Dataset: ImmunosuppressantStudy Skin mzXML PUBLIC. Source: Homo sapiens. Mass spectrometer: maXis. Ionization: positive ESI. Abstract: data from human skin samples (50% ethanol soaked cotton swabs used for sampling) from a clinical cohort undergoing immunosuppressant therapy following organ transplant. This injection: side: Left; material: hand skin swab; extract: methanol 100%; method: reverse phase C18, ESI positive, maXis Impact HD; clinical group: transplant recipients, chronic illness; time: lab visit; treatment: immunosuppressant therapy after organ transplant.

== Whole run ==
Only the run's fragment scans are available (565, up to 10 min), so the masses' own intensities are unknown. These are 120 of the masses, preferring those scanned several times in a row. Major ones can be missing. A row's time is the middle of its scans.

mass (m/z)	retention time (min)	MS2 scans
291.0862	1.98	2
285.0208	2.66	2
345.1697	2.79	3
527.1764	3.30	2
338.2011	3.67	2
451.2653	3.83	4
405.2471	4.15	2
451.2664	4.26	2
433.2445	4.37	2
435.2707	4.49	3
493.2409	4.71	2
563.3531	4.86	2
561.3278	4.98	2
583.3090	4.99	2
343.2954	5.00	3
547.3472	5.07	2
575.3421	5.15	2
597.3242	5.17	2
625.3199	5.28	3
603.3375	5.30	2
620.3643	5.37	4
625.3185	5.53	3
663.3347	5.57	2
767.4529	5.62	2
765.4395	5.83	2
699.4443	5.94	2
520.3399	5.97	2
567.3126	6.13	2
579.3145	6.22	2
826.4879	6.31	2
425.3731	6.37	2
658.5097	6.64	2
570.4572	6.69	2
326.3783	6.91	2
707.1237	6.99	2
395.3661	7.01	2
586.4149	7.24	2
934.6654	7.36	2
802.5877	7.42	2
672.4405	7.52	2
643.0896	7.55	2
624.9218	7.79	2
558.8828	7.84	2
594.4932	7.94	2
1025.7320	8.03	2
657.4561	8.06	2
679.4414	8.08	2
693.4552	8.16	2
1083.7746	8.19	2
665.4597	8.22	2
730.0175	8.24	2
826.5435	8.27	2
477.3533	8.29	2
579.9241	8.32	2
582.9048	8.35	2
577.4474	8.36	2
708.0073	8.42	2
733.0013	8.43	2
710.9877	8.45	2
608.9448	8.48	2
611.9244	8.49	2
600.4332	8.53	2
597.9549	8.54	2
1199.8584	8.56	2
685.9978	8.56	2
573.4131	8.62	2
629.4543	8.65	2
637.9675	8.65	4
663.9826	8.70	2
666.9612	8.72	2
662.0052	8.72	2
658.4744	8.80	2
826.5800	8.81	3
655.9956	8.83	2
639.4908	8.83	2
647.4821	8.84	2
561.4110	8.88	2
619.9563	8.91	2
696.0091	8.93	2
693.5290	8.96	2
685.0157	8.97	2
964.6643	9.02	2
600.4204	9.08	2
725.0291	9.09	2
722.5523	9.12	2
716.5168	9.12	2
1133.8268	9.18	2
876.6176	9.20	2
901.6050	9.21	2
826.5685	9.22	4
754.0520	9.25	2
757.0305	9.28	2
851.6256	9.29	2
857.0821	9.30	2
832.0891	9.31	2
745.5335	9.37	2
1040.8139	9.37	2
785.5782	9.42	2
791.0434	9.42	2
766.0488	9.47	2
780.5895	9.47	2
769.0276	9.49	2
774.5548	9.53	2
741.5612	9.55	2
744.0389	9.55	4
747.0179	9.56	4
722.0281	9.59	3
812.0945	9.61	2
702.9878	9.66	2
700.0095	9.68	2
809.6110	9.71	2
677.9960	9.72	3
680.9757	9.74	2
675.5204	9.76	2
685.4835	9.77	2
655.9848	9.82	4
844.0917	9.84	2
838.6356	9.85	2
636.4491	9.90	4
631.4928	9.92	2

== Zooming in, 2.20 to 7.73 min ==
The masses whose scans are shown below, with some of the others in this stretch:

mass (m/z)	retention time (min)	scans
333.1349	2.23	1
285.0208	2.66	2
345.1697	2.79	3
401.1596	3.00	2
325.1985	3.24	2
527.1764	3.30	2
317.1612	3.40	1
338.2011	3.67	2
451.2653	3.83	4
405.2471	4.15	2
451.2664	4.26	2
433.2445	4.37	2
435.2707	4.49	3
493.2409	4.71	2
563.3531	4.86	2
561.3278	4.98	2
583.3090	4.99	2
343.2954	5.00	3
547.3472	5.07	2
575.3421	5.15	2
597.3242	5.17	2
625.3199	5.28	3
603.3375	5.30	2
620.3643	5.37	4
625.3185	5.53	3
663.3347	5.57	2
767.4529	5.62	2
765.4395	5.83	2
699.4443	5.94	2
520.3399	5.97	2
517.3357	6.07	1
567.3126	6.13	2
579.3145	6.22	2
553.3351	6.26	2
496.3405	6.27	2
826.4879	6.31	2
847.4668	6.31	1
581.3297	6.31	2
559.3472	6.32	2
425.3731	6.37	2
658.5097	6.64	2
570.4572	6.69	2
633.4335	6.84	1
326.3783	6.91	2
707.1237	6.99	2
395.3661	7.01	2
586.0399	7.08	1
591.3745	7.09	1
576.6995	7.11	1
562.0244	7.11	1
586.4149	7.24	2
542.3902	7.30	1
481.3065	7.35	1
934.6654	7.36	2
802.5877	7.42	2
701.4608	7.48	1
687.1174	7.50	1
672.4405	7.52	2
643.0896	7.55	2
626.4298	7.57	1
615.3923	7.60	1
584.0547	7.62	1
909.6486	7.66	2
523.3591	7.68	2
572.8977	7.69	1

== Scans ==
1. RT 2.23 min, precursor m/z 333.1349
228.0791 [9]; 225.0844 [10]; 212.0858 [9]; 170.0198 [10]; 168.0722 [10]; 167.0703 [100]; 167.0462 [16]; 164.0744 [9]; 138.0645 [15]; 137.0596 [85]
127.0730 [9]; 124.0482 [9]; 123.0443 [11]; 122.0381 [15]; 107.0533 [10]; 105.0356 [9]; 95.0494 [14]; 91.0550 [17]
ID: Tentative composition C18H21O6+.
Peak formulas, by exact mass: 91.0550 C7H7+; 95.0494 C6H7O+; 123.0443 C7H7O2+; 137.0596 C8H9O2+; 167.0703 C9H11O3+

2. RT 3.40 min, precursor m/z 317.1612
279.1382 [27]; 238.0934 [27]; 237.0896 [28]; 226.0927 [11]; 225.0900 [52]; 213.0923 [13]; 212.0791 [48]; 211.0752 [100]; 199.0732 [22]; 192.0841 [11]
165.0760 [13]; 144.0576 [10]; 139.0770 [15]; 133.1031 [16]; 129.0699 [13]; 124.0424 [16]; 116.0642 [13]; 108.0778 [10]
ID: Small ions: 129.0699 C10H9+. Formula: undetermined. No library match.

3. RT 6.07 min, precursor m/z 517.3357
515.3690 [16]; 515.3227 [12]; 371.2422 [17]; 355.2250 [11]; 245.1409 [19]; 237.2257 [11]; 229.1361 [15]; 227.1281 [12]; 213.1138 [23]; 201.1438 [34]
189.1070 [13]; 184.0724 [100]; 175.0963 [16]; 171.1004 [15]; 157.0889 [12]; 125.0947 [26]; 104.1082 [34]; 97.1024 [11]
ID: Formula: undetermined. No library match.

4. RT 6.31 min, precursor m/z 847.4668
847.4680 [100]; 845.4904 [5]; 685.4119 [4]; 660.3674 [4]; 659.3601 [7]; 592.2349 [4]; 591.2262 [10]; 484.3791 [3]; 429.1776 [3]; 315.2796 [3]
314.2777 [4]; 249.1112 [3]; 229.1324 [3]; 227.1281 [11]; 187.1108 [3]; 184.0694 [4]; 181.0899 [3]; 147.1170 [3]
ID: Precursor loses C6H10O5 to 685.4119. Small ions: 147.1170 C11H15+. Formula: undetermined. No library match.

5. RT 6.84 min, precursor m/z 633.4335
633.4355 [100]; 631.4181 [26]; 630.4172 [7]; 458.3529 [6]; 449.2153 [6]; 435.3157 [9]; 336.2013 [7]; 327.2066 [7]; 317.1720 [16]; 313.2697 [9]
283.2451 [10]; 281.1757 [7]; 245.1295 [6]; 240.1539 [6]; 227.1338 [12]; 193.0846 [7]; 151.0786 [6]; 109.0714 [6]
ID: Formula: undetermined. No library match.

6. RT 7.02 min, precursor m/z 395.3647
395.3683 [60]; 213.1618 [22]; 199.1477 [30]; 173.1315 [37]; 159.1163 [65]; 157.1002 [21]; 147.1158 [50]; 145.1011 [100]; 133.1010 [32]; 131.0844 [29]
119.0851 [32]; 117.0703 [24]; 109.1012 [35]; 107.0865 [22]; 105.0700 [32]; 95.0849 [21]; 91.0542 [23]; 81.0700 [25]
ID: Tentative composition C29H47+. Likely class: Steroids and steroid derivatives.
Peak formulas, by exact mass: 81.0700 C6H9+; 91.0542 C7H7+; 95.0849 C7H11+; 105.0700 C8H9+; 107.0865 C8H11+; 109.1012 C8H13+; 117.0703 C9H9+; 119.0851 C9H11+; 133.1010 C10H13+; 145.1011 C11H13+; 157.1002 C12H13+; 159.1163 C12H15+; 173.1315 C13H17+; 199.1477 C15H19+; 395.3683 C29H47+ precursor
Chance of each structure: Ikshusterol, CCC(CCC(C)C1CCC2C3C(O)C=C4CC(O)CCC4(C)C3CCC12C)C(C)C as [M+H-2H2O]+, p=19%; Stigmast-4-ene-3,6-diol, CCC(CCC(C)C1CCC2C3CC(O)C4=CC(O)CCC4(C)C3CCC12C)C(C)C as [M+H-2H2O]+, p=4%; CCC(CCC(C)C1CCC2C3C=CC4=CC=CCC4(C)C3CCC12C)C(C)C as [M+H]+, p=4%; other, p=73%

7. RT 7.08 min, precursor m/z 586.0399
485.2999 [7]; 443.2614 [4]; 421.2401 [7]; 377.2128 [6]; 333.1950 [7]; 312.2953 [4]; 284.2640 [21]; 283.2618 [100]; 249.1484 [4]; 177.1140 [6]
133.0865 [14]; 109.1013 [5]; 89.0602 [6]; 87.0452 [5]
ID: Small ions: 133.0865 C6H13O3+, 89.0602 C4H9O2+. Formula: undetermined. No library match.

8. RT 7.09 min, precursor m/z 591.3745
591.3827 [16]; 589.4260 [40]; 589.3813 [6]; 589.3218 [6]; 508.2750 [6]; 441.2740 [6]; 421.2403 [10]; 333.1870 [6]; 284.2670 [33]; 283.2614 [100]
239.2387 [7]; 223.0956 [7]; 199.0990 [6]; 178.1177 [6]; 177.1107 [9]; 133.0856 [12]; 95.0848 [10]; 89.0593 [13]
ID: Small ions: 95.0848 C7H11+, 89.0593 C4H9O2+. Formula: undetermined. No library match.

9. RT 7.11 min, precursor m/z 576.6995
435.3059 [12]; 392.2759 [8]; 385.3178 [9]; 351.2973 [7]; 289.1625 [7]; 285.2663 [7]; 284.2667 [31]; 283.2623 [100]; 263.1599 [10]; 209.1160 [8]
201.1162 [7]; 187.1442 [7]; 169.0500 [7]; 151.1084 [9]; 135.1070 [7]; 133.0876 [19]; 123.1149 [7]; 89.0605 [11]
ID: Small ions: 89.0605 C4H9O2+. Formula: undetermined. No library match.

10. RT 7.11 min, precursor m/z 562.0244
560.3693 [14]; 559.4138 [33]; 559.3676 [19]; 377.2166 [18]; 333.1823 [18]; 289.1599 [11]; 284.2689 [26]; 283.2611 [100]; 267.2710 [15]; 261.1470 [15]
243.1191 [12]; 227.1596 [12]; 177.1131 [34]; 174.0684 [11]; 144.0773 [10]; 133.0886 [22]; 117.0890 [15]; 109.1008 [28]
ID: Small ions: 109.1008 C8H13+. Formula: undetermined. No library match.

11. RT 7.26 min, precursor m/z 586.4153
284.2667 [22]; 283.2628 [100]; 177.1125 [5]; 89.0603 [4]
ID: Tentative composition C28H60NO11+. This spectrum alone may not be enough to confirm it.
Peak formulas, by exact mass: 89.0603 C4H9O2+; 177.1125 C8H17O4+
Chance of each structure for C28H56O11 [M+NH4]+: CCCCCCCCCC(=O)OCCOCCOCCOCCOCCOCCOCCOCCOCCO, p=46%; other, p=54%

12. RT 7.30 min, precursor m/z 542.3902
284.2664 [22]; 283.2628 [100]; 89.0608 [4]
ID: Tentative composition C26H56NO10+. This spectrum alone may not be enough to confirm it.
Peak formulas, by exact mass: 89.0608 C4H9O2+

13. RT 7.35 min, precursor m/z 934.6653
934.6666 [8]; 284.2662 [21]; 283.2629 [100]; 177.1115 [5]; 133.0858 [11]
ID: [M+NH4]+ of C46H92O17; a weak lead is CCCCCCCCCCCCCCCC(=O)OCCOCCOCCOCCOCCOCCOCCOCCOCCOCCOCCOCCOCCOCCOCCO or something close to it. Likely class: Fatty Acyls.
Peak formulas, by exact mass: 133.0858 C6H13O3+; 177.1115 C8H17O4+; 934.6666 C46H96NO17+ precursor

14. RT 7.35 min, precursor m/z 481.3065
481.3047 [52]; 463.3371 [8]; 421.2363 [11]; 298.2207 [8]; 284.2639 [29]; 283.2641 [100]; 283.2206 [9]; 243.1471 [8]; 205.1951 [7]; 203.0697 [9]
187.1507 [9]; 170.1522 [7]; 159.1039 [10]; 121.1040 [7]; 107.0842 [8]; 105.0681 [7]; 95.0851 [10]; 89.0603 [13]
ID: Small ions: 95.0851 C7H11+, 89.0603 C4H9O2+. Formula: undetermined. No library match.

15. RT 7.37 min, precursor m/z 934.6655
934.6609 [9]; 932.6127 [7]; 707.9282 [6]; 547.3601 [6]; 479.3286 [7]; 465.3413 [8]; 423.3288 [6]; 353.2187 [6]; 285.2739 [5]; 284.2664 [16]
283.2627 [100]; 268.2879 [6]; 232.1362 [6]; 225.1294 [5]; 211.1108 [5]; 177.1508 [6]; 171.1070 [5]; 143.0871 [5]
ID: [M+NH4]+ of C46H92O17; a weak lead is CCCCCCCCCCCCCCCC(=O)OCCOCCOCCOCCOCCOCCOCCOCCOCCOCCOCCOCCOCCOCCOCCO or something close to it. Likely class: Fatty Acyls. A better scan would help confirm this.
Peak formulas, by exact mass: 211.1108 C15H15O+; 353.2187 C16H33O8+; 465.3413 C24H49O8+; 479.3286 C35H43O+; 934.6609 C46H96NO17+ precursor

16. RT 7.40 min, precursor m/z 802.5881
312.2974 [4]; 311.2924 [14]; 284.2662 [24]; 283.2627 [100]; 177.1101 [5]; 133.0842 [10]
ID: [M+NH4]+ of C40H80O14; a weak lead is CCCCCCCCCCCCCCCC(=O)OCCOCCOCCOCCOCCOCCOCCOCCOCCOCCOCCOCCO or something close to it. A better scan would help confirm this.

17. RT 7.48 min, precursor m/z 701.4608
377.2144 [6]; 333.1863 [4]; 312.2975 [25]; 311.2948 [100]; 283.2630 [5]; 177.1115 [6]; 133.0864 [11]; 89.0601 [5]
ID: Small ions: 133.0864 C6H13O3+, 89.0601 C4H9O2+. Formula: undetermined. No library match.

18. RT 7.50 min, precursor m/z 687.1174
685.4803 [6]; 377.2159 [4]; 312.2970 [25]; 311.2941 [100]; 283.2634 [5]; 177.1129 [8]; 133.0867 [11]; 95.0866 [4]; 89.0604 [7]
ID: Small ions: 133.0867 C6H13O3+, 89.0604 C4H9O2+. Formula: undetermined. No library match.

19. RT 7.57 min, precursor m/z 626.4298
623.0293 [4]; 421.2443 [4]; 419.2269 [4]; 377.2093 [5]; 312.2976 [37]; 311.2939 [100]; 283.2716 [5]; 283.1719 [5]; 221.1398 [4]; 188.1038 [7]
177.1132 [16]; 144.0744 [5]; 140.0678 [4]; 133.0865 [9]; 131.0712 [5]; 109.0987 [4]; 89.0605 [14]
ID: Small ions: 133.0865 C6H13O3+, 131.0712 C6H11O3+, 89.0605 C4H9O2+. Formula: undetermined. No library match.

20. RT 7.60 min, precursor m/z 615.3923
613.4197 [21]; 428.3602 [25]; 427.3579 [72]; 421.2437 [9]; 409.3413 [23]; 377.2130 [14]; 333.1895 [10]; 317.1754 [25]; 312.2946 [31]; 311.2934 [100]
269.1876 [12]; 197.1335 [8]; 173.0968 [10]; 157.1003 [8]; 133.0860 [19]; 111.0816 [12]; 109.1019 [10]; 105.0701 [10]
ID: Small ions: 109.1019 C8H13+, 105.0701 C8H9+. Formula: undetermined. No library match.

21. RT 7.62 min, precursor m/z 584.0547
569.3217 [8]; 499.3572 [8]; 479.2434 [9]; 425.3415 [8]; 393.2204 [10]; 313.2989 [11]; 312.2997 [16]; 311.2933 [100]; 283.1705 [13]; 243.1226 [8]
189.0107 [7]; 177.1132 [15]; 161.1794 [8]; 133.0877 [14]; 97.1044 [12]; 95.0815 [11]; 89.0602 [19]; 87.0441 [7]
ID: Small ions: 89.0602 C4H9O2+, 87.0441 C4H7O2+. Possible markers: 89.0602 (polyethylene glycol unit). Formula: undetermined. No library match.

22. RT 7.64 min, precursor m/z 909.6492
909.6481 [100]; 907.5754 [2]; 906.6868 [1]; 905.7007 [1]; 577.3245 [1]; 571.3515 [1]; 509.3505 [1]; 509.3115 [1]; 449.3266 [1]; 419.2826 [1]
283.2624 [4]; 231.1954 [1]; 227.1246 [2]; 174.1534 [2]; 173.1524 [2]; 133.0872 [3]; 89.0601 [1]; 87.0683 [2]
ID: Tentative composition C46H94NaO15+. This ion alone may not settle the call.

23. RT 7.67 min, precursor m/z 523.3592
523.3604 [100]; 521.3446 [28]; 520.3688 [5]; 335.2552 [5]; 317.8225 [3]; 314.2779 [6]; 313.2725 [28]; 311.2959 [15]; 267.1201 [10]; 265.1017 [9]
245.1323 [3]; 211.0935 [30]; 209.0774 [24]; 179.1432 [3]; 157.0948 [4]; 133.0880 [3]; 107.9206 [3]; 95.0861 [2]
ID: Tentative composition C28H52NaO7+.
Peak formulas, by exact mass: 95.0861 C7H11+; 179.1432 C12H19O+; 209.0774 C9H14NaO4+; 211.0935 C9H16NaO4+; 267.1201 C12H20NaO5+; 313.2725 C19H37O3+; 335.2552 C19H36NaO3+; 523.3604 C28H52NaO7+ precursor

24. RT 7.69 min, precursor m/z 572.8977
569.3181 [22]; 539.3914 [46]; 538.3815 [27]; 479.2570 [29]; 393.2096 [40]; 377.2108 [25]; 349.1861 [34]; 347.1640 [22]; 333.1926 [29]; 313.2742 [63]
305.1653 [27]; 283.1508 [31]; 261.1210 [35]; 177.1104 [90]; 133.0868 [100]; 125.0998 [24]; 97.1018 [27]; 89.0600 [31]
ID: Small ions: 133.0868 C6H13O3+, 97.1018 C7H13+, 89.0600 C4H9O2+. Possible markers: 133.0868 (polyethylene glycol unit), 89.0600 (polyethylene glycol unit). Formula: undetermined. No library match.

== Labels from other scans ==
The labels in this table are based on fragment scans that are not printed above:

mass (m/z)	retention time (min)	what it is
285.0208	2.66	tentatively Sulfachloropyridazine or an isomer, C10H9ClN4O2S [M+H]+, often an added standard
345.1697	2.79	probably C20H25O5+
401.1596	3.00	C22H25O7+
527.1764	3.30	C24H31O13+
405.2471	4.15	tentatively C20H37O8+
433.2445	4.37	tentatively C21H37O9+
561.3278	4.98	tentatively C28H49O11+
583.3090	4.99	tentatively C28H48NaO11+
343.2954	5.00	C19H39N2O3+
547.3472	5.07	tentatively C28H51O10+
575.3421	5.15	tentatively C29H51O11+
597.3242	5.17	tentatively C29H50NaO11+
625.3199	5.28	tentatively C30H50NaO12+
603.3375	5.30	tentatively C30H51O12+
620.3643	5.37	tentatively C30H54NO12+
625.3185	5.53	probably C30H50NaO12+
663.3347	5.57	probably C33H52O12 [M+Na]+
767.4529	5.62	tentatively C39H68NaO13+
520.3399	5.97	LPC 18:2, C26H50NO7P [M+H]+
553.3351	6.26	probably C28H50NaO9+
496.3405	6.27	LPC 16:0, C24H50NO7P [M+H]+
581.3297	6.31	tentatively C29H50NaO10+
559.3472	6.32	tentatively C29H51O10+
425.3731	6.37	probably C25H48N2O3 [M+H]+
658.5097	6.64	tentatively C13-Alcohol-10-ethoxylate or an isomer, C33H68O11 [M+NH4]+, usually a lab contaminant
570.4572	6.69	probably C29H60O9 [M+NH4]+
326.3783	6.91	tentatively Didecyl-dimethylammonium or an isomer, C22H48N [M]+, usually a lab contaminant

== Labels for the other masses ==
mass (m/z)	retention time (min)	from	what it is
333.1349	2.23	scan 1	tentatively C18H21O6+
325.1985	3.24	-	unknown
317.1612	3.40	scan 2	unknown
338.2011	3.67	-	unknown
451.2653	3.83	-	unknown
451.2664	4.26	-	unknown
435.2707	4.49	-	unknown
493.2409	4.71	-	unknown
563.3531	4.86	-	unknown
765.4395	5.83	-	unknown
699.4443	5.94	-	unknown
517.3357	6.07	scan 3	unknown
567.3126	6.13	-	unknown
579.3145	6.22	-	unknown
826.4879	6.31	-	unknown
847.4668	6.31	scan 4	unknown
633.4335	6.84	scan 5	unknown
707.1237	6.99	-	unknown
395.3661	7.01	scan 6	tentatively C29H47+
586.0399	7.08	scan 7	unknown
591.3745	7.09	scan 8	unknown
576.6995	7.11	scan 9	unknown
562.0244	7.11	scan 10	unknown
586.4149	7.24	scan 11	tentatively C28H60NO11+
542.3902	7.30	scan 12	tentatively C26H56NO10+
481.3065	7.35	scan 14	unknown
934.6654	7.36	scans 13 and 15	tentatively CCCCCCCCCCCCCCCC(=O)OCCOCCOCCOCCOCCOCCOCCOCCOCCOCCOCCOCCOCCOCCOCCO or an isomer, C46H92O17 [M+NH4]+, usually a lab contaminant
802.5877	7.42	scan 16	tentatively CCCCCCCCCCCCCCCC(=O)OCCOCCOCCOCCOCCOCCOCCOCCOCCOCCOCCOCCO or an isomer, C40H80O14 [M+NH4]+, usually a lab contaminant
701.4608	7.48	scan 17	unknown
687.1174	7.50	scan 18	unknown
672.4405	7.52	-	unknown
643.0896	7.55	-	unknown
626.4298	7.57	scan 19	unknown
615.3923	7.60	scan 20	unknown
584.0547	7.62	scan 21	unknown
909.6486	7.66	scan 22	tentatively C46H94NaO15+
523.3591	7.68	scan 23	tentatively C28H52NaO7+
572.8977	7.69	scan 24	unknown